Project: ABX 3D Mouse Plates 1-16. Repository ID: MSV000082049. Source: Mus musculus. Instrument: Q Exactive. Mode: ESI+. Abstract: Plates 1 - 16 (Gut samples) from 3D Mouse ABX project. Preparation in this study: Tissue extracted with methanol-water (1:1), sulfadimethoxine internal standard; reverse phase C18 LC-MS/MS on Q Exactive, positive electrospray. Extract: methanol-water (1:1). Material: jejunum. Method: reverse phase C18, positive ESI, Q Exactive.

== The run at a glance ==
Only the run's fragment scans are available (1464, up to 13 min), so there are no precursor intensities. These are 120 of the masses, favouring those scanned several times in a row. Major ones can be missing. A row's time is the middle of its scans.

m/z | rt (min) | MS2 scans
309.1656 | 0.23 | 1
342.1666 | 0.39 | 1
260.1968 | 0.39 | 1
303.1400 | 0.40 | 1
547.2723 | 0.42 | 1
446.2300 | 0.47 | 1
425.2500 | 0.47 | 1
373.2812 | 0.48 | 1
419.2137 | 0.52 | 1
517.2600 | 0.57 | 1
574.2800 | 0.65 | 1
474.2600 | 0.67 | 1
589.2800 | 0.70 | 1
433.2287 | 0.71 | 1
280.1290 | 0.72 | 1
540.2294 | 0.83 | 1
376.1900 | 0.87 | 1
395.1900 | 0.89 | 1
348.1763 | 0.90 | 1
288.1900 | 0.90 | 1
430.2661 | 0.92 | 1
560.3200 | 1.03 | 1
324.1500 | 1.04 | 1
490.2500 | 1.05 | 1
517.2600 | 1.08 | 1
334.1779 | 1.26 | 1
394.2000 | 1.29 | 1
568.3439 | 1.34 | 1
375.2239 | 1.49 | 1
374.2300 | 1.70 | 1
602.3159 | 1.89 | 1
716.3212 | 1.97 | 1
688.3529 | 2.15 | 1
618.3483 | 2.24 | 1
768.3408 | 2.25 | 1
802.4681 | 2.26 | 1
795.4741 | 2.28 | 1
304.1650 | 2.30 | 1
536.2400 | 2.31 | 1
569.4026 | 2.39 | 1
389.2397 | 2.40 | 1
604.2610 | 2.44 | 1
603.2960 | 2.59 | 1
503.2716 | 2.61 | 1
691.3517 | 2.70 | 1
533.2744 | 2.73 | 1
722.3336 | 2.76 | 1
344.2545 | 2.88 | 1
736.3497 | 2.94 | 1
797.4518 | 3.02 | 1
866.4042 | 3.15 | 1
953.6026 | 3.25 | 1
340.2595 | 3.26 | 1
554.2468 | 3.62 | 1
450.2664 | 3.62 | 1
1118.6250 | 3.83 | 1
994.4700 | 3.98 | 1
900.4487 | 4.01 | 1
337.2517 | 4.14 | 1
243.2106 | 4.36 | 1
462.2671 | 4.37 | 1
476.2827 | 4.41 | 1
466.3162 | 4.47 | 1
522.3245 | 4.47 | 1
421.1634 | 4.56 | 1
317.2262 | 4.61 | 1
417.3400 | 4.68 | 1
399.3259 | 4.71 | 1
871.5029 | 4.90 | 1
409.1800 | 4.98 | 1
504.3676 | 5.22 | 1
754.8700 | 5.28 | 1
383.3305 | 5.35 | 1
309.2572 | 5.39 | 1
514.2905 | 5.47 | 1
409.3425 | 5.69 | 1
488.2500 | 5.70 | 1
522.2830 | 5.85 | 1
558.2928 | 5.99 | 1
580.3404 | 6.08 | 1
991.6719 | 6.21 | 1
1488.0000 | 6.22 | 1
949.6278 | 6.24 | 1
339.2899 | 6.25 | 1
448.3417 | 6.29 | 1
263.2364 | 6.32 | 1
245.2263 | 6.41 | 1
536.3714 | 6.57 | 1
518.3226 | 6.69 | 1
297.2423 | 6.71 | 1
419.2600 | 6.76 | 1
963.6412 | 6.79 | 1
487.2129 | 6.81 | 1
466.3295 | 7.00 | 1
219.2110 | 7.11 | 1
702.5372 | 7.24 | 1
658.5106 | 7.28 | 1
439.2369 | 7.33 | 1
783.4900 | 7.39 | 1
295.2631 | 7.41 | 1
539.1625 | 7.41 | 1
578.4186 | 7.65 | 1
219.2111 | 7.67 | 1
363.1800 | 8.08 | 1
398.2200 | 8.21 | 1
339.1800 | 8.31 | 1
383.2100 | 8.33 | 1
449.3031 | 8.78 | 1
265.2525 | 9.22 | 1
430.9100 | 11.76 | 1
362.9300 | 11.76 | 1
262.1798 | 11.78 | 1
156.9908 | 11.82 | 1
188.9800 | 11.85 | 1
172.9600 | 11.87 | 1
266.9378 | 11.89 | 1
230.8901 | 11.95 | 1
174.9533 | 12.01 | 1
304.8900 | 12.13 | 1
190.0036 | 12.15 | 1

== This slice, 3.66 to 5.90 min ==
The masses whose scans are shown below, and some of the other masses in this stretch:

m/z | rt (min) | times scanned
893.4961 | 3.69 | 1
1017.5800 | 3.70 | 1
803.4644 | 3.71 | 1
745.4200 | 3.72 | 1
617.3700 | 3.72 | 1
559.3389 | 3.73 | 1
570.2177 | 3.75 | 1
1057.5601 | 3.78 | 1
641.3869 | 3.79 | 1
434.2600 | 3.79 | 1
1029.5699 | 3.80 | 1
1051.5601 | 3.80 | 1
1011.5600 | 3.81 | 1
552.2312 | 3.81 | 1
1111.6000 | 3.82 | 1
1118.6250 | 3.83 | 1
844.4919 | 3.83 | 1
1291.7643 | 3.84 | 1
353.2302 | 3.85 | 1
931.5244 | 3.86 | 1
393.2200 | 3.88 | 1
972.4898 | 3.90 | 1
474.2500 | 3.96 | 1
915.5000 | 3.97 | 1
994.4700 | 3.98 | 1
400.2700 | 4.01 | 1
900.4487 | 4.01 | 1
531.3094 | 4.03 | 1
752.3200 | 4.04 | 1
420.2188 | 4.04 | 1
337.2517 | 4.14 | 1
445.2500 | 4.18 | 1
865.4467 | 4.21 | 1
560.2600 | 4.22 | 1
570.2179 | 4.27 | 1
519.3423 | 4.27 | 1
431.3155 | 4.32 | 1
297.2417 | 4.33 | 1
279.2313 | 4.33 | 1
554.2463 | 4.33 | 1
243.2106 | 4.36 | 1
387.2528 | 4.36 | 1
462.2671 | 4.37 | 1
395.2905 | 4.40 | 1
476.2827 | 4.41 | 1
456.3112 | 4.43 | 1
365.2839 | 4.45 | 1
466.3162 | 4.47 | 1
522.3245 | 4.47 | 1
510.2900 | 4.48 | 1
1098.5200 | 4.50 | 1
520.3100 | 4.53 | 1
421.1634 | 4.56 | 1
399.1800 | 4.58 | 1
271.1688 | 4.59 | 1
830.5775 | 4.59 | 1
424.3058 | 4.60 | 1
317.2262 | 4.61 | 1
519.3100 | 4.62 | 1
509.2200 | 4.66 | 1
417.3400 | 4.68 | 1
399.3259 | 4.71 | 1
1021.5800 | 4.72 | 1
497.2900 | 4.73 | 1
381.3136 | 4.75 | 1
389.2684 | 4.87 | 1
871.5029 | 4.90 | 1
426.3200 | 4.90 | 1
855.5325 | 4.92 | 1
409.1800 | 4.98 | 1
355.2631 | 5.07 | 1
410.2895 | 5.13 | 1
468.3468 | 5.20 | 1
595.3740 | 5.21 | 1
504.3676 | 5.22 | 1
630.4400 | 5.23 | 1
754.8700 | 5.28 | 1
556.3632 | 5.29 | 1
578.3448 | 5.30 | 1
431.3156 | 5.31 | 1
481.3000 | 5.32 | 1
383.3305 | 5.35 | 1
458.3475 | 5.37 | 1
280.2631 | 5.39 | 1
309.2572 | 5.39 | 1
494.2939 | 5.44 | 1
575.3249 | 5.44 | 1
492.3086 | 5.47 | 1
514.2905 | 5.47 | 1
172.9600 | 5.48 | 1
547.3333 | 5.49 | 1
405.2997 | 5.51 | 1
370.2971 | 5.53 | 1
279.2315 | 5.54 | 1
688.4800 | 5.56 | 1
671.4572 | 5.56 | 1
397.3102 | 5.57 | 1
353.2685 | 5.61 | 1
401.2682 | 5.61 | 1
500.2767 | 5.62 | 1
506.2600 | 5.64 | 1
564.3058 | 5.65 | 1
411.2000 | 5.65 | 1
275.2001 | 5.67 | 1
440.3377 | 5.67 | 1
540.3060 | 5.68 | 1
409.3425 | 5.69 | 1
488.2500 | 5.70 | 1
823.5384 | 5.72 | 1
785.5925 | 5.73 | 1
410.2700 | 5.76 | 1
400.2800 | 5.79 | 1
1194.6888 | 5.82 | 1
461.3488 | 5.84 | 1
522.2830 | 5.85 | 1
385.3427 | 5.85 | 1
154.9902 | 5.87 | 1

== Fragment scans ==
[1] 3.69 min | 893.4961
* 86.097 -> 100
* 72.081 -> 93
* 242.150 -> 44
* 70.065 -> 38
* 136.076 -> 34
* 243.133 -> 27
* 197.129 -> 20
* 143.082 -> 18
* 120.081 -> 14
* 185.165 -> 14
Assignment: Ion formula probably C40H70N8NaO13+. Another ion of the same compound would help confirm this.
Annotated peaks:
- 242.150 C11H20N3O3+
- 197.129 C10H17N2O2+
- 185.165 C10H21N2O+
- 143.082 C6H11N2O2+
- 136.076 C8H10NO+
- 120.081 C8H10N+
- 86.097 C5H12N+
- 72.081 C4H10N+
- 70.065 C4H8N+

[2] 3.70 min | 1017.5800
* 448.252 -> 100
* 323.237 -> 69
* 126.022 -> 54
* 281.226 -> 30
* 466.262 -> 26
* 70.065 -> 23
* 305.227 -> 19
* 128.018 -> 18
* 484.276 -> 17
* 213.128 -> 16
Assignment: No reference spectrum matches. Formula: undetermined. Low-mass fragments fit 70.065 C4H8N+.

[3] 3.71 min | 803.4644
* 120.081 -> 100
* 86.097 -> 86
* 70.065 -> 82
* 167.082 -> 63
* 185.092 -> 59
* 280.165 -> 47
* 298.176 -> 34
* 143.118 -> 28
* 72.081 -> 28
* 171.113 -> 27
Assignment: Ion formula probably C39H63N8O10+.
Annotated peaks:
- 298.176 C14H24N3O4+
- 280.165 C14H22N3O3+
- 185.092 C8H13N2O3+
- 171.113 C8H15N2O2+
- 167.082 C8H11N2O2+
- 143.118 C7H15N2O+
- 120.081 C8H10N+
- 86.097 C5H12N+
- 72.081 C4H10N+
- 70.065 C4H8N+

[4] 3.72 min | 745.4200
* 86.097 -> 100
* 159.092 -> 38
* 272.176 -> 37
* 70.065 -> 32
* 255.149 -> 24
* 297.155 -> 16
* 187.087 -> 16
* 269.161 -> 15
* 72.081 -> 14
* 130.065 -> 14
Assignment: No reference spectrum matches. Formula: undetermined. Low-mass fragments fit 159.092 C10H11N2+, 130.065 C9H8N+, 86.097 C5H12N+, 72.081 C4H10N+, 70.065 C4H8N+.

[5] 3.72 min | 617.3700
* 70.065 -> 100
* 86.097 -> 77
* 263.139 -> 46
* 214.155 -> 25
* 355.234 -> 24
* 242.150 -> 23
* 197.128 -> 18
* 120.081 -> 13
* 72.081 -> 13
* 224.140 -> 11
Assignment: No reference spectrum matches. Candidate ion formulas, none certain: C36H49N4O5+, score 0.09. Low-mass fragments fit 120.081 C8H10N+, 86.097 C5H12N+, 72.081 C4H10N+, 70.065 C4H8N+.

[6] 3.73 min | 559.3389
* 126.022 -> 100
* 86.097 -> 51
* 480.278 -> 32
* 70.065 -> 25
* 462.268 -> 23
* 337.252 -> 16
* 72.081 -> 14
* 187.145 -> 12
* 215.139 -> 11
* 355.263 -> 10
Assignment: Ion formula probably C28H51N2O7S+.
Structure candidates for C28H47NO7S [M+NH4]+, most likely first:
- CC(CCC(=O)NCCS(=O)(=O)O)C1CCC2C3C(=O)CC4CC(OCCO)CCC4(C)C3CCC12C (in silico): 0.11
- not listed: 0.89
Annotated peaks:
- 480.278 C26H42NO5S+
- 462.268 C26H40NO4S+
- 337.252 C16H37N2O3S+
- 215.139 C10H19N2O3+
- 187.145 C9H19N2O2+
- 126.022 C2H8NO3S+
- 86.097 C5H12N+
- 72.081 C4H10N+
- 70.065 C4H8N+

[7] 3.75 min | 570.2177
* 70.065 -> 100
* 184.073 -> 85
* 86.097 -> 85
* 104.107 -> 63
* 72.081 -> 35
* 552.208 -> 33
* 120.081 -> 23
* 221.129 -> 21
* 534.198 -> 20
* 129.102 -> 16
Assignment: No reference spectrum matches. Formula: undetermined. Precursor loses H2O to 552.208, 2 H2O to 534.198. Low-mass fragments fit 120.081 C8H10N+, 104.107 C5H14NO+, 86.097 C5H12N+, 72.081 C4H10N+, 70.065 C4H8N+.

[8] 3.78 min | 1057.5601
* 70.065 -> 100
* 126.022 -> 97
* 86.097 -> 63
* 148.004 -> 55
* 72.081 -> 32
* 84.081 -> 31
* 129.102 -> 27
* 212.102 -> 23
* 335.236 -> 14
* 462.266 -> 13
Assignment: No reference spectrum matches. Formula: undetermined. Low-mass fragments fit 86.097 C5H12N+, 84.081 C5H10N+, 72.081 C4H10N+, 70.065 C4H8N+.

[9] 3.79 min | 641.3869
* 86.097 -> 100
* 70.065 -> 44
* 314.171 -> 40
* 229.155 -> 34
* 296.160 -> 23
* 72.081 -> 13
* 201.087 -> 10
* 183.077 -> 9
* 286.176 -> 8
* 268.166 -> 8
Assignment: Likely formula C30H52N6O9 ([M+H]+, ion C30H53N6O9+).
Annotated peaks:
- 314.171 C14H24N3O5+
- 296.160 C14H22N3O4+
- 286.176 C13H24N3O4+
- 268.166 C13H22N3O3+
- 229.155 C11H21N2O3+
- 201.087 C8H13N2O4+
- 183.077 C8H11N2O3+
- 86.097 C5H12N+
- 72.081 C4H10N+
- 70.065 C4H8N+

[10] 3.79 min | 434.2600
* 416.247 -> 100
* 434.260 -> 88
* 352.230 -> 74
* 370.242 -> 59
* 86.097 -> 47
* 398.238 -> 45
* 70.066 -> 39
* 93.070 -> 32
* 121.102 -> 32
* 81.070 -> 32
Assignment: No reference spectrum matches. Formula: undetermined. Precursor loses 2 H2O to 398.238. Low-mass fragments fit 121.102 C9H13+, 93.070 C7H9+, 86.097 C5H12N+, 81.070 C6H9+, 70.066 C4H8N+.

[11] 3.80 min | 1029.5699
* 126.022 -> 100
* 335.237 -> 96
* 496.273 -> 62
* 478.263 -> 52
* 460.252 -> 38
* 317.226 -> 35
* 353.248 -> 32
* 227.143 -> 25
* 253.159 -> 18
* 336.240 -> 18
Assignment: Ion formula probably C52H87N2O14S2+. The selected precursor is its M+2 isotope peak.

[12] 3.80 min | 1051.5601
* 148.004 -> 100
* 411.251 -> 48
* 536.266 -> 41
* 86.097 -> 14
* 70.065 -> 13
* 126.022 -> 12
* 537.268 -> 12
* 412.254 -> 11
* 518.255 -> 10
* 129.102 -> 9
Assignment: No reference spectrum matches. Formula: undetermined. Low-mass fragments fit 86.097 C5H12N+, 70.065 C4H8N+.

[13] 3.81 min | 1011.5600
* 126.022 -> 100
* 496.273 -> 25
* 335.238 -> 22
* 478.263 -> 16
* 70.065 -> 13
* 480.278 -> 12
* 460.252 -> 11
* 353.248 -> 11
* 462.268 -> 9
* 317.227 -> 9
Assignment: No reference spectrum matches. Formula: undetermined. Low-mass fragments fit 70.065 C4H8N+.

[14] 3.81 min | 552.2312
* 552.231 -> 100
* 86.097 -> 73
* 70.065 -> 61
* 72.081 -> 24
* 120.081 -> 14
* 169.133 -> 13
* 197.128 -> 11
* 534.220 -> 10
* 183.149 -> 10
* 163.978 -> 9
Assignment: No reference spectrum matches. Candidate ion formulas, none certain: C27H35N3NaO8+, score 0.44. Precursor loses H2O to 534.220. Low-mass fragments fit 120.081 C8H10N+, 86.097 C5H12N+, 72.081 C4H10N+, 70.065 C4H8N+.

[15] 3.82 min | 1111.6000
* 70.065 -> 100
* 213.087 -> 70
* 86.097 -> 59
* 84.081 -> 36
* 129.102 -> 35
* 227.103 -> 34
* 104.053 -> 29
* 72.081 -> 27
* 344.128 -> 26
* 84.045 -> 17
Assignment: Ion formula probably C52H84N10NaO15+. Another ion of the same compound would help confirm this.
Annotated peaks:
- 213.087 C9H13N2O4+
- 86.097 C5H12N+
- 84.081 C5H10N+
- 84.045 C4H6NO+
- 72.081 C4H10N+
- 70.065 C4H8N+

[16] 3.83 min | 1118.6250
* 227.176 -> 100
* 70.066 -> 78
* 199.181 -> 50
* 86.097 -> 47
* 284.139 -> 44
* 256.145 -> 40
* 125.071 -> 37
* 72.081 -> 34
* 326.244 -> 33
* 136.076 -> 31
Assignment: Ion formula probably C56H84N11O13+. Class: Polypeptides.
Annotated peaks:
- 326.244 C17H32N3O3+
- 284.139 C16H18N3O2+
- 256.145 C15H18N3O+
- 227.176 C12H23N2O2+
- 199.181 C11H23N2O+
- 136.076 C8H10NO+
- 125.071 C6H9N2O+
- 86.097 C5H12N+
- 72.081 C4H10N+
- 70.066 C4H8N+

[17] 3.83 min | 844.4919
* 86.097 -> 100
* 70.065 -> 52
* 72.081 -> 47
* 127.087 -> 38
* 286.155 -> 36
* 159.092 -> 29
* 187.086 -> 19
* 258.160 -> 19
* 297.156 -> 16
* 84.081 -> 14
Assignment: Ion formula probably C41H66N9O10+. Class: Polypeptides. A better scan would help confirm this.
Annotated peaks:
- 286.155 C16H20N3O2+
- 258.160 C15H20N3O+
- 159.092 C10H11N2+
- 127.087 C6H11N2O+
- 86.097 C5H12N+
- 84.081 C5H10N+
- 72.081 C4H10N+
- 70.065 C4H8N+

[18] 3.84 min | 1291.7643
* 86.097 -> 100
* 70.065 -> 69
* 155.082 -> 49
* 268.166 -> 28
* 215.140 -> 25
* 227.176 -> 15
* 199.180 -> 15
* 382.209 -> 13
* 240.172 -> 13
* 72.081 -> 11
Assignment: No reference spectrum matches. Formula: undetermined. Low-mass fragments fit 155.082 C7H11N2O2+, 86.097 C5H12N+, 72.081 C4H10N+, 70.065 C4H8N+.

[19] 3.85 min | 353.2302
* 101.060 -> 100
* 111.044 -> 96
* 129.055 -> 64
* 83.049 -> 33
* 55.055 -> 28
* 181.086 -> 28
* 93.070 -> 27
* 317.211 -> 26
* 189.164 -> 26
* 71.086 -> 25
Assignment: [M+H]+ of C20H32O5; a weak lead is PGI2, CCCCCC(O)C=CC1C(O)CC2OC(=CCCCC(=O)O)CC21 or something close to it.
Annotated peaks:
- 317.211 C20H29O3+
- 189.164 C14H21+
- 181.086 C10H13O3+
- 129.055 C6H9O3+
- 111.044 C6H7O2+
- 101.060 C5H9O2+
- 93.070 C7H9+
- 83.049 C5H7O+
- 71.086 C5H11+
- 55.055 C4H7+

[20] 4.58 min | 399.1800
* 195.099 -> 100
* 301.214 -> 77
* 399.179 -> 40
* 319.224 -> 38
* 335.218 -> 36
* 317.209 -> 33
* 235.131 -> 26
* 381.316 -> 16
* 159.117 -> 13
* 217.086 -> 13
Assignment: Likely formula C18H32O6S ([M+Na]+, ion C18H32NaO6S+).
Annotated peaks:
- 399.179 precursor
- 335.218 C18H32NaO4+
- 319.224 C18H32NaO3+
- 317.209 C18H30NaO3+
- 301.214 C18H30NaO2+
- 235.131 C12H20NaO3+
- 195.099 C9H16NaO3+
- 159.117 C12H15+

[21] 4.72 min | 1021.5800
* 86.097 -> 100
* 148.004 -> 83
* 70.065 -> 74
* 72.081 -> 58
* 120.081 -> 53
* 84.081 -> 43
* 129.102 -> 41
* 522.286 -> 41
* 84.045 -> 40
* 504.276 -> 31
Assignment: Ion formula C52H90N2NaO12S2+; adduct and structure open. Class: Steroids and steroid derivatives.
Annotated peaks:
- 120.081 C8H10N+
- 86.097 C5H12N+
- 84.081 C5H10N+
- 84.045 C4H6NO+
- 72.081 C4H10N+
- 70.065 C4H8N+

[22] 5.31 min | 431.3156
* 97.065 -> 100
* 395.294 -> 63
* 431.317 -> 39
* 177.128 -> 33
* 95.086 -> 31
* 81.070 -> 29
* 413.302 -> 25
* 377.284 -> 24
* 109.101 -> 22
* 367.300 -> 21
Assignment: CC(CCCC(C)C1CCC2C3C(O)CC4=CC(=O)CCC4(C)C3CCC12C)C(=O)O or a close isomer (C27H42O4, [M+H]+). Class: Steroids and steroid derivatives.
Structure candidates for C27H42O4 [M+H]+, most likely first:
- CC(CCCC(C)C1CCC2C3C(O)CC4=CC(=O)CCC4(C)C3CCC12C)C(=O)O: 0.47
- not listed: 0.53
Annotated peaks:
- 431.317 precursor
- 395.294 C27H39O2+
- 377.284 C27H37O+
- 367.300 C26H39O+
- 177.128 C12H17O+
- 109.101 C8H13+
- 97.065 C6H9O+
- 95.086 C7H11+
- 81.070 C6H9+

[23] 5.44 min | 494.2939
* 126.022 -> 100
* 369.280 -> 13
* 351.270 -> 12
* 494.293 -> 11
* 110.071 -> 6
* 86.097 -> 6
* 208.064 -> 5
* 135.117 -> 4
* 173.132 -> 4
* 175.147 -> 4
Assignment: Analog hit: taurohyocholic acid | CC(CCC(=O)NCCS(=O)(=O)O)C1CCC2C3C(O)C(O)C4CC(O)CCC4(C)C3CCC12C | [M+H-2H2O]+ | delta +14.0157 | +CH2. 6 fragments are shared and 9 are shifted. That gives C27H44NO5S+. The formula is firmer than the structure.
Annotated peaks:
- 494.293 precursor
- 369.280 C25H37O2+
- 351.270 C25H35O+
- 208.064 C7H14NO4S+
- 135.117 C10H15+
- 126.022 C2H8NO3S+

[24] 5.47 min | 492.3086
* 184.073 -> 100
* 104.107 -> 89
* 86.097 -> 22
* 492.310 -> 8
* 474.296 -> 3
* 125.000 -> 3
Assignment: A weak lead: LPC 16:2, C24H46NO7P, [M+H]+.
Annotated peaks:
- 492.310 precursor
- 184.073 C5H15NO4P+
- 104.107 C5H14NO+
- 86.097 C5H12N+

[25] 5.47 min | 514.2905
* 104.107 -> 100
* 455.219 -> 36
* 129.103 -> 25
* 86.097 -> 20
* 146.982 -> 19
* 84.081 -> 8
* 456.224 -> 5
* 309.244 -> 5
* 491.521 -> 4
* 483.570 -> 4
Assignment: Appears at about the same time as scan 24, and the two masses fit one molecule, C24H46NO7P, as [M+H]+ there and [M+Na]+ here. [M+Na]+ of LPC 16:2, C24H46NO7P.
Annotated peaks:
- 455.219 C21H37NaO7P+
- 309.244 C19H33O3+
- 146.982 C2H5NaO4P+
- 104.107 C5H14NO+
- 86.097 C5H12N+
- 84.081 C5H10N+

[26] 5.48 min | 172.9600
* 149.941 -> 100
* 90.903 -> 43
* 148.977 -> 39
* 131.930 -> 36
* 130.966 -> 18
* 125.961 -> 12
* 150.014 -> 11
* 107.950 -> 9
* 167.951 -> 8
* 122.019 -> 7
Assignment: Likely inorganic or metal-containing ion.

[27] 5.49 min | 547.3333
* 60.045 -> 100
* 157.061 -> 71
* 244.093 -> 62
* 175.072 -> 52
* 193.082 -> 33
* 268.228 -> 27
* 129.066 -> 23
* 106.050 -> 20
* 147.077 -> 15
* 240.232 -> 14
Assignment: Likely formula C25H46N4O9 ([M+H]+, ion C25H47N4O9+). A better scan would help confirm this.
Structure candidates for C25H46N4O9 [M+H]+, most likely first:
- CCCCCCCCCCCCCC(=O)NCC(=O)NC(CO)C(=O)NC(CO)C(=O)NC(CO)C(=O)O (in silico): 0.13
- not listed: 0.87
Annotated peaks:
- 268.228 C16H30NO2+
- 244.093 C9H14N3O5+
- 240.232 C15H30NO+
- 193.082 C6H13N2O5+
- 175.072 C6H11N2O4+
- 157.061 C6H9N2O3+
- 147.077 C5H11N2O3+
- 129.066 C5H9N2O2+
- 106.050 C3H8NO3+
- 60.045 C2H6NO+

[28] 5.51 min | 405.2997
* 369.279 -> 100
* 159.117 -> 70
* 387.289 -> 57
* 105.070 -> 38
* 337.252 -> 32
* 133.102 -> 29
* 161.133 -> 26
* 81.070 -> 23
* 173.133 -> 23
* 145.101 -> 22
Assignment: Likely formula C25H40O4 ([M+H]+, ion C25H41O4+). Class: Steroids and steroid derivatives.
Structure candidates for C25H40O4 [M+H]+, most likely first:
- COC(=O)CCC(C)C1CCC2C3C(=O)CC4CC(O)CCC4(C)C3CCC12C: 0.24
- COC(=O)CCC(C)C1CCC2C3CC(=O)C4CC(O)CCC4(C)C3CCC12C: 0.08
- not listed: 0.68
Annotated peaks:
- 387.289 C25H39O3+
- 369.279 C25H37O2+
- 337.252 C24H33O+
- 173.133 C13H17+
- 161.133 C12H17+
- 159.117 C12H15+
- 145.101 C11H13+
- 133.102 C10H13+
- 105.070 C8H9+
- 81.070 C6H9+

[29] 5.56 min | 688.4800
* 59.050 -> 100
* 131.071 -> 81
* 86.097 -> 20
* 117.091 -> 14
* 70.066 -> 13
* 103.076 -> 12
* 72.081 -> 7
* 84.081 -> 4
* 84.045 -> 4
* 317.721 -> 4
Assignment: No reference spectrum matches. Candidate ion formulas, none certain: C40H66NO8+, score 0.38. Low-mass fragments fit 131.071 C6H11O3+, 117.091 C6H13O2+, 103.076 C5H11O2+, 86.097 C5H12N+, 72.081 C4H10N+, 70.066 C4H8N+, 59.050 C3H7O+.

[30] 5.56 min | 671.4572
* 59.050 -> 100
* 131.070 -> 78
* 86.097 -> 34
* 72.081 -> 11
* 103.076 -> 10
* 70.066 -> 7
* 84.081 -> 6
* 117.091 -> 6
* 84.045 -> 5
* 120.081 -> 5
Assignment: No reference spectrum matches. Formula: undetermined. Low-mass fragments fit 131.070 C6H11O3+, 117.091 C6H13O2+, 103.076 C5H11O2+, 86.097 C5H12N+, 84.081 C5H10N+, 84.045 C4H6NO+, 72.081 C4H10N+, 70.066 C4H8N+, 59.050 C3H7O+.

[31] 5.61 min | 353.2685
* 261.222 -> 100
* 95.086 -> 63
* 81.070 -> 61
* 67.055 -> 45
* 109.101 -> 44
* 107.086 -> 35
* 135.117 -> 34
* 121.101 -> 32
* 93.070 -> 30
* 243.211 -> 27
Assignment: A weak lead: MG 18:3, C21H36O4, [M+H]+.
Annotated peaks:
- 261.222 C18H29O+
- 243.211 C18H27+
- 135.117 C10H15+
- 121.101 C9H13+
- 109.101 C8H13+
- 107.086 C8H11+
- 95.086 C7H11+
- 93.070 C7H9+
- 81.070 C6H9+
- 67.055 C5H7+

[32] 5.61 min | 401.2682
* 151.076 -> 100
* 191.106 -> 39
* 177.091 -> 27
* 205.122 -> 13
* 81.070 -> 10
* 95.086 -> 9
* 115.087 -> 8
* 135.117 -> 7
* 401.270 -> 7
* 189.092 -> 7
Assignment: [M+H]+ of C25H36O4; a weak lead is 11'-carboxy-gamma-tocotrienol, CC(=CCCC1(C)CCc2cc(O)c(C)c(C)c2O1)CCC=C(C)CCC(=O)O or something close to it.
Structure candidates for C25H36O4 [M+H]+, most likely first:
- 11'-carboxy-gamma-tocotrienol, CC(=CCCC1(C)CCc2cc(O)c(C)c(C)c2O1)CCC=C(C)CCC(=O)O: 0.34
- not listed: 0.66
Annotated peaks:
- 401.270 precursor
- 205.122 C13H17O2+
- 191.106 C12H15O2+
- 189.092 C12H13O2+
- 177.091 C11H13O2+
- 151.076 C9H11O2+
- 135.117 C10H15+
- 95.086 C7H11+
- 81.070 C6H9+

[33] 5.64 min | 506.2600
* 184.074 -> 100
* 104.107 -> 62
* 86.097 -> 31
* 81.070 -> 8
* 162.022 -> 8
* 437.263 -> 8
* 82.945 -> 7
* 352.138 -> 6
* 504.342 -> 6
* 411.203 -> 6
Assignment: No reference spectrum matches. Formula: undetermined. Low-mass fragments fit 104.107 C5H14NO+, 86.097 C5H12N+, 81.070 C6H9+.

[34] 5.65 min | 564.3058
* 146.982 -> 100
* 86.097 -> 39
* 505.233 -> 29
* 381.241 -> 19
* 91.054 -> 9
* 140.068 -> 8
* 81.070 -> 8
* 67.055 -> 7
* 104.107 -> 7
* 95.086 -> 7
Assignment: Likely the lipid LPC 20:5 (C28H48NO7P, [M+Na]+).
Annotated peaks:
- 505.233 C25H39NaO7P+
- 146.982 C2H5NaO4P+
- 140.068 C5H11NNaO2+
- 104.107 C5H14NO+
- 95.086 C7H11+
- 91.054 C7H7+
- 86.097 C5H12N+
- 81.070 C6H9+
- 67.055 C5H7+

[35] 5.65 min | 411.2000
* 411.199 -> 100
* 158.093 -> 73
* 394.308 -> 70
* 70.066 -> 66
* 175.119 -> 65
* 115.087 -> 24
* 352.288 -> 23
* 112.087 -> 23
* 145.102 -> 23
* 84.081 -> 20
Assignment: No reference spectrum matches. Formula: undetermined. Low-mass fragments fit 145.102 C11H13+, 115.087 C5H11N2O+, 112.087 C5H10N3+, 84.081 C5H10N+, 70.066 C4H8N+.

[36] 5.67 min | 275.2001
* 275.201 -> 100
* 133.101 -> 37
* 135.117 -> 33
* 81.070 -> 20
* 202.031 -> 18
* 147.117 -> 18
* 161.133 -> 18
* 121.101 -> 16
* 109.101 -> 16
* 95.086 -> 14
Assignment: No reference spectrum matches. Formula: undetermined. Low-mass fragments fit 161.133 C12H17+, 147.117 C11H15+, 135.117 C10H15+, 133.101 C10H13+, 121.101 C9H13+, 109.101 C8H13+, 95.086 C7H11+, 81.070 C6H9+.

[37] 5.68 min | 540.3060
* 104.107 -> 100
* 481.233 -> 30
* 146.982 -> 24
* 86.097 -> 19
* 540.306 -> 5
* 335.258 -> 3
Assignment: Likely formula C26H48NO7P ([M+Na]+, ion C26H48NNaO7P+). Class: Glycerophospholipids.
Annotated peaks:
- 540.306 precursor
- 481.233 C23H39NaO7P+
- 146.982 C2H5NaO4P+
- 104.107 C5H14NO+
- 86.097 C5H12N+

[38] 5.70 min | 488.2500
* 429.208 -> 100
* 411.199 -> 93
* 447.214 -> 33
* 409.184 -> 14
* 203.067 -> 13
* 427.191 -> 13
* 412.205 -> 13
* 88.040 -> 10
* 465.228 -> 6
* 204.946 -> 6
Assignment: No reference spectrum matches. Formula: undetermined. Low-mass fragments fit 88.040 C3H6NO2+.

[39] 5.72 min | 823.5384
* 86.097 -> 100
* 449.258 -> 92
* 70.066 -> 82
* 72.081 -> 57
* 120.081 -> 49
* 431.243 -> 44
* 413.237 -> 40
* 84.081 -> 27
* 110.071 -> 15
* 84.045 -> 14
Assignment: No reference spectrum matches. Formula: undetermined. Low-mass fragments fit 120.081 C8H10N+, 110.071 C5H8N3+, 86.097 C5H12N+, 84.081 C5H10N+, 84.045 C4H6NO+, 72.081 C4H10N+, 70.066 C4H8N+.

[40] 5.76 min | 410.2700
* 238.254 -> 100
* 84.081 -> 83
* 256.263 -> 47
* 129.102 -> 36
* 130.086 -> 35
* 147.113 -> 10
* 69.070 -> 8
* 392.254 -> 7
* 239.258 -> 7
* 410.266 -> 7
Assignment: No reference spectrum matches. Candidate ion formulas, none certain: C26H36NO3+, score 0.42. Low-mass fragments fit 147.113 C6H15N2O2+, 130.086 C6H12NO2+, 84.081 C5H10N+, 69.070 C5H9+.

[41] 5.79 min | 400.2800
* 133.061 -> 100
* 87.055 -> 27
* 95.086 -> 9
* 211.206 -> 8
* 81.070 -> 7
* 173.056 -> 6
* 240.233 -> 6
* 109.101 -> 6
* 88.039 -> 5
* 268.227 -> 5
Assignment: [M+H]+ of C20H37N3O5; a weak lead is CCCCCCCCCCCCCC(=O)NCC(=O)NC(CC(N)=O)C(=O)O or something close to it. Class: Carboxylic acids and derivatives.
Annotated peaks:
- 268.227 C16H30NO2+
- 240.233 C15H30NO+
- 211.206 C14H27O+
- 173.056 C6H9N2O4+
- 133.061 C4H9N2O3+
- 109.101 C8H13+
- 95.086 C7H11+
- 88.039 C3H6NO2+
- 87.055 C3H7N2O+
- 81.070 C6H9+

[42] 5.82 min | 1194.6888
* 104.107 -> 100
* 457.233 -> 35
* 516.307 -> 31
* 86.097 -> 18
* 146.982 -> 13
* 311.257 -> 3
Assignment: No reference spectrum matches. Formula: undetermined. Low-mass fragments fit 104.107 C5H14NO+, 86.097 C5H12N+.

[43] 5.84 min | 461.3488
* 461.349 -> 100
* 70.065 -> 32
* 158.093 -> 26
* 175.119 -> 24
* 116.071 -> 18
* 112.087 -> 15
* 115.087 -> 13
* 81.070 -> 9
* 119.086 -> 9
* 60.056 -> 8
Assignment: Likely the lipid FA 20:4 amide of arginine (C26H44N4O3, [M+H]+).
Annotated peaks:
- 461.349 precursor
- 175.119 C6H15N4O2+
- 158.093 C6H12N3O2+
- 119.086 C9H11+
- 116.071 C5H10NO2+
- 115.087 C5H11N2O+
- 112.087 C5H10N3+
- 81.070 C6H9+
- 70.065 C4H8N+

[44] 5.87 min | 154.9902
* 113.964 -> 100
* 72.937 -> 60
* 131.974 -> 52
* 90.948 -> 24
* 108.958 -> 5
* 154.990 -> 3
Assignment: Likely inorganic or metal-containing ion.

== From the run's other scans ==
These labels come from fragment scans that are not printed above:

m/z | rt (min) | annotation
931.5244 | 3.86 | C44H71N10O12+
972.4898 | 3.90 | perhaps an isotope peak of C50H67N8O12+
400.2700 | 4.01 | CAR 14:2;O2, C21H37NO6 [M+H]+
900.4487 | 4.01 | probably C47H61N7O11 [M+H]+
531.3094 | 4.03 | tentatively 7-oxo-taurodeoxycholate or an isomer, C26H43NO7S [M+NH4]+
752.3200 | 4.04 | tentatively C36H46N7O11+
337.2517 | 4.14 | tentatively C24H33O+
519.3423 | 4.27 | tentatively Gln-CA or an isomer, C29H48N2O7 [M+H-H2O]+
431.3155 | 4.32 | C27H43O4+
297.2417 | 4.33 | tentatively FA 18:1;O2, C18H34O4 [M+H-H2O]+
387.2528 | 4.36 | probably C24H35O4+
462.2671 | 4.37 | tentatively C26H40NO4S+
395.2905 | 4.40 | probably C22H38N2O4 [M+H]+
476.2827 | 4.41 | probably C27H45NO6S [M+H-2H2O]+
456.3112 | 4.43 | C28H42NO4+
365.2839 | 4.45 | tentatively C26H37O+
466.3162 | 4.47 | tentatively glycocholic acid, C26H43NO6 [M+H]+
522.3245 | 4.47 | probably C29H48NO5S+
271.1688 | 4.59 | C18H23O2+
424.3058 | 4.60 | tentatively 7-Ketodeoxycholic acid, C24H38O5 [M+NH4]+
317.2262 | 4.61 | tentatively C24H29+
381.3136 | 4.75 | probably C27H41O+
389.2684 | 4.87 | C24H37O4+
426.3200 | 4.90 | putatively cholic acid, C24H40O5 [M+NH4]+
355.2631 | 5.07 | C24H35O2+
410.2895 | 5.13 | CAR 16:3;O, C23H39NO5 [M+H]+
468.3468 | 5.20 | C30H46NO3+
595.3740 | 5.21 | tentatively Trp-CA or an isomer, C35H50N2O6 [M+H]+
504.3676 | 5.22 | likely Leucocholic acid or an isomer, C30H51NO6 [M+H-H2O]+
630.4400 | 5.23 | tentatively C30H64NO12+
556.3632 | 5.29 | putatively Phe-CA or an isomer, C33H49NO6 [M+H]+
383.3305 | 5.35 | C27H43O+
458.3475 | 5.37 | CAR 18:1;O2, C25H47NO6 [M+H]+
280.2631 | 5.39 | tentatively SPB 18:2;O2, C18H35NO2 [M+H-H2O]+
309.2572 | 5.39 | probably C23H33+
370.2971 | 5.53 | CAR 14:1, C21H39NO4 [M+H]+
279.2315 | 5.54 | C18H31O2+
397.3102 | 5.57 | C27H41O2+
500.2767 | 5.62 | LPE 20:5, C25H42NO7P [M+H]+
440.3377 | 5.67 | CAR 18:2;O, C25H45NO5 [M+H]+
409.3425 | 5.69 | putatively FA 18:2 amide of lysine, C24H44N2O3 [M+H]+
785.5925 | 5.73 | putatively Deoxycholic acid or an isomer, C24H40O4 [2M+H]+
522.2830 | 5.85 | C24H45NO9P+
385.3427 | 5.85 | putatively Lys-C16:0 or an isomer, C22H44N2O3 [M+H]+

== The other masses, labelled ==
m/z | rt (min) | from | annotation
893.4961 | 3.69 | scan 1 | tentatively C40H70N8NaO13+
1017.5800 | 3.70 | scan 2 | unknown
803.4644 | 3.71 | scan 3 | tentatively C39H63N8O10+
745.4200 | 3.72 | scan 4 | unknown
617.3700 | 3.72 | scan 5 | unknown
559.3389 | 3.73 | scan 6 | tentatively C28H51N2O7S+
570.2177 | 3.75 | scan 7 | unknown
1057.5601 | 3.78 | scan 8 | unknown
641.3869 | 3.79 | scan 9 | probably C30H52N6O9 [M+H]+
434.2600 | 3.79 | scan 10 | unknown
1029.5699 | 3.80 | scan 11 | perhaps an isotope peak of C52H87N2O14S2+
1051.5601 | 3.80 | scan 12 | unknown
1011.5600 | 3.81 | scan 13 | unknown
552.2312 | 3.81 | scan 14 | unknown
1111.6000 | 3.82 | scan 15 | tentatively C52H84N10NaO15+
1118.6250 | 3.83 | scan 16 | tentatively C56H84N11O13+
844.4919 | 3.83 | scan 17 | tentatively C41H66N9O10+
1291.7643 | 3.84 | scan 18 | unknown
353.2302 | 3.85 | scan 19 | tentatively PGI2 or an isomer, C20H32O5 [M+H]+
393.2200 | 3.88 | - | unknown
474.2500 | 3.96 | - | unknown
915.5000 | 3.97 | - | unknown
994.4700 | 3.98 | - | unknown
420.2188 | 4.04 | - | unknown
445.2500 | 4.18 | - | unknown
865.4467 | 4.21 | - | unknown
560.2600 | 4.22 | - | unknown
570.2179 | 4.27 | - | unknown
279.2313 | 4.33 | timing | probably [M+H-2H2O]+ of the molecule that gives 297.2417 (tentatively FA 18:1;O2)
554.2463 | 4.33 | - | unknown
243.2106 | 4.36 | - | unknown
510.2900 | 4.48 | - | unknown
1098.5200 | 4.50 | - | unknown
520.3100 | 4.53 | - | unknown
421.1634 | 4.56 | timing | probably [M+2Na-H]+ of the molecule that gives 399.1800 (C18H32O6S)
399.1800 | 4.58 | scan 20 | probably C18H32O6S [M+Na]+
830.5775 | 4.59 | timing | probably [2M+NH4]+ of the molecule that gives 424.3058 (tentatively 7-Ketodeoxycholic acid)
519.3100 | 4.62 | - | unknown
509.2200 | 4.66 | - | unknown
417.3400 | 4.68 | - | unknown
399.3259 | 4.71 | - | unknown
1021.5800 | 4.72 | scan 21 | C52H90N2NaO12S2+
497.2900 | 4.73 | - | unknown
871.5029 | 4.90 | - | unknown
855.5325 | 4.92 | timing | probably [2M+K]+ of the molecule that gives 426.3200 (putatively cholic acid)
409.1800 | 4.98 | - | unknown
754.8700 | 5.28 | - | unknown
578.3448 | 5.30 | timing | probably [M+Na]+ of the molecule that gives 556.3632 (putatively Phe-CA or an isomer)
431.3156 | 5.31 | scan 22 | CC(CCCC(C)C1CCC2C3C(O)CC4=CC(=O)CCC4(C)C3CCC12C)C(=O)O or an isomer, C27H42O4 [M+H]+
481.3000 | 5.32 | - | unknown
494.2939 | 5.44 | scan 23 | C27H44NO5S+
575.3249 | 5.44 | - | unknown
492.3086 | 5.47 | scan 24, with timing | probably [M+H]+ of the molecule that gives 514.2905 (LPC 16:2)
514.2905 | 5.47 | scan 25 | LPC 16:2, C24H46NO7P [M+Na]+
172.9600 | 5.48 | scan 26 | probably an inorganic or metal-containing ion
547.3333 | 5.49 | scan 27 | probably C25H46N4O9 [M+H]+
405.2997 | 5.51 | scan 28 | probably C25H40O4 [M+H]+
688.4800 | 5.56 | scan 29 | unknown
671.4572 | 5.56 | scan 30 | unknown
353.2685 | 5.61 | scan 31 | tentatively MG 18:3, C21H36O4 [M+H]+
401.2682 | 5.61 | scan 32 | tentatively 11'-carboxy-gamma-tocotrienol or an isomer, C25H36O4 [M+H]+
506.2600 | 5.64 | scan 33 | unknown
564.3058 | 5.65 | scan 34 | likely LPC 20:5, C28H48NO7P [M+Na]+
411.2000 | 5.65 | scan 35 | unknown
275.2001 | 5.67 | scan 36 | unknown
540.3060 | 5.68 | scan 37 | probably C26H48NO7P [M+Na]+
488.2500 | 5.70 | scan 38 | unknown
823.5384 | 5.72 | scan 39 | unknown
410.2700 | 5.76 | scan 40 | unknown
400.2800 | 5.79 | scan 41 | tentatively CCCCCCCCCCCCCC(=O)NCC(=O)NC(CC(N)=O)C(=O)O or an isomer, C20H37N3O5 [M+H]+
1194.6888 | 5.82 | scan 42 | unknown
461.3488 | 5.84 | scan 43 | likely FA 20:4 amide of arginine, C26H44N4O3 [M+H]+
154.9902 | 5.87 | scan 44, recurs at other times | probably an inorganic or metal-containing ion (perhaps background, or a peak's tail)

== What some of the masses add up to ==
- At 4.33 min, 2 masses probably come from one molecule, tentatively FA 18:1;O2 (C18H34O4): 297.2417 [M+H-H2O]+ and 279.2313 [M+H-2H2O]+.
- At 4.58 min, 2 masses probably come from one molecule, C18H32O6S: 399.1800 [M+Na]+ and 421.1634 [M+2Na-H]+.
- At 4.60 min, 2 masses probably come from one molecule, tentatively 7-Ketodeoxycholic acid (C24H38O5): 424.3058 [M+NH4]+ and 830.5775 [2M+NH4]+.
- At 4.90 min, 2 masses probably come from one molecule, putatively cholic acid (C24H40O5): 426.3200 [M+NH4]+ and 855.5325 [2M+K]+.
- At 5.29 min, 2 masses probably come from one molecule, putatively Phe-CA or an isomer (C33H49NO6): 556.3632 [M+H]+ and 578.3448 [M+Na]+.
- At 5.47 min, 2 masses probably come from one molecule, LPC 16:2 (C24H46NO7P): 514.2905 [M+Na]+ and 492.3086 [M+H]+.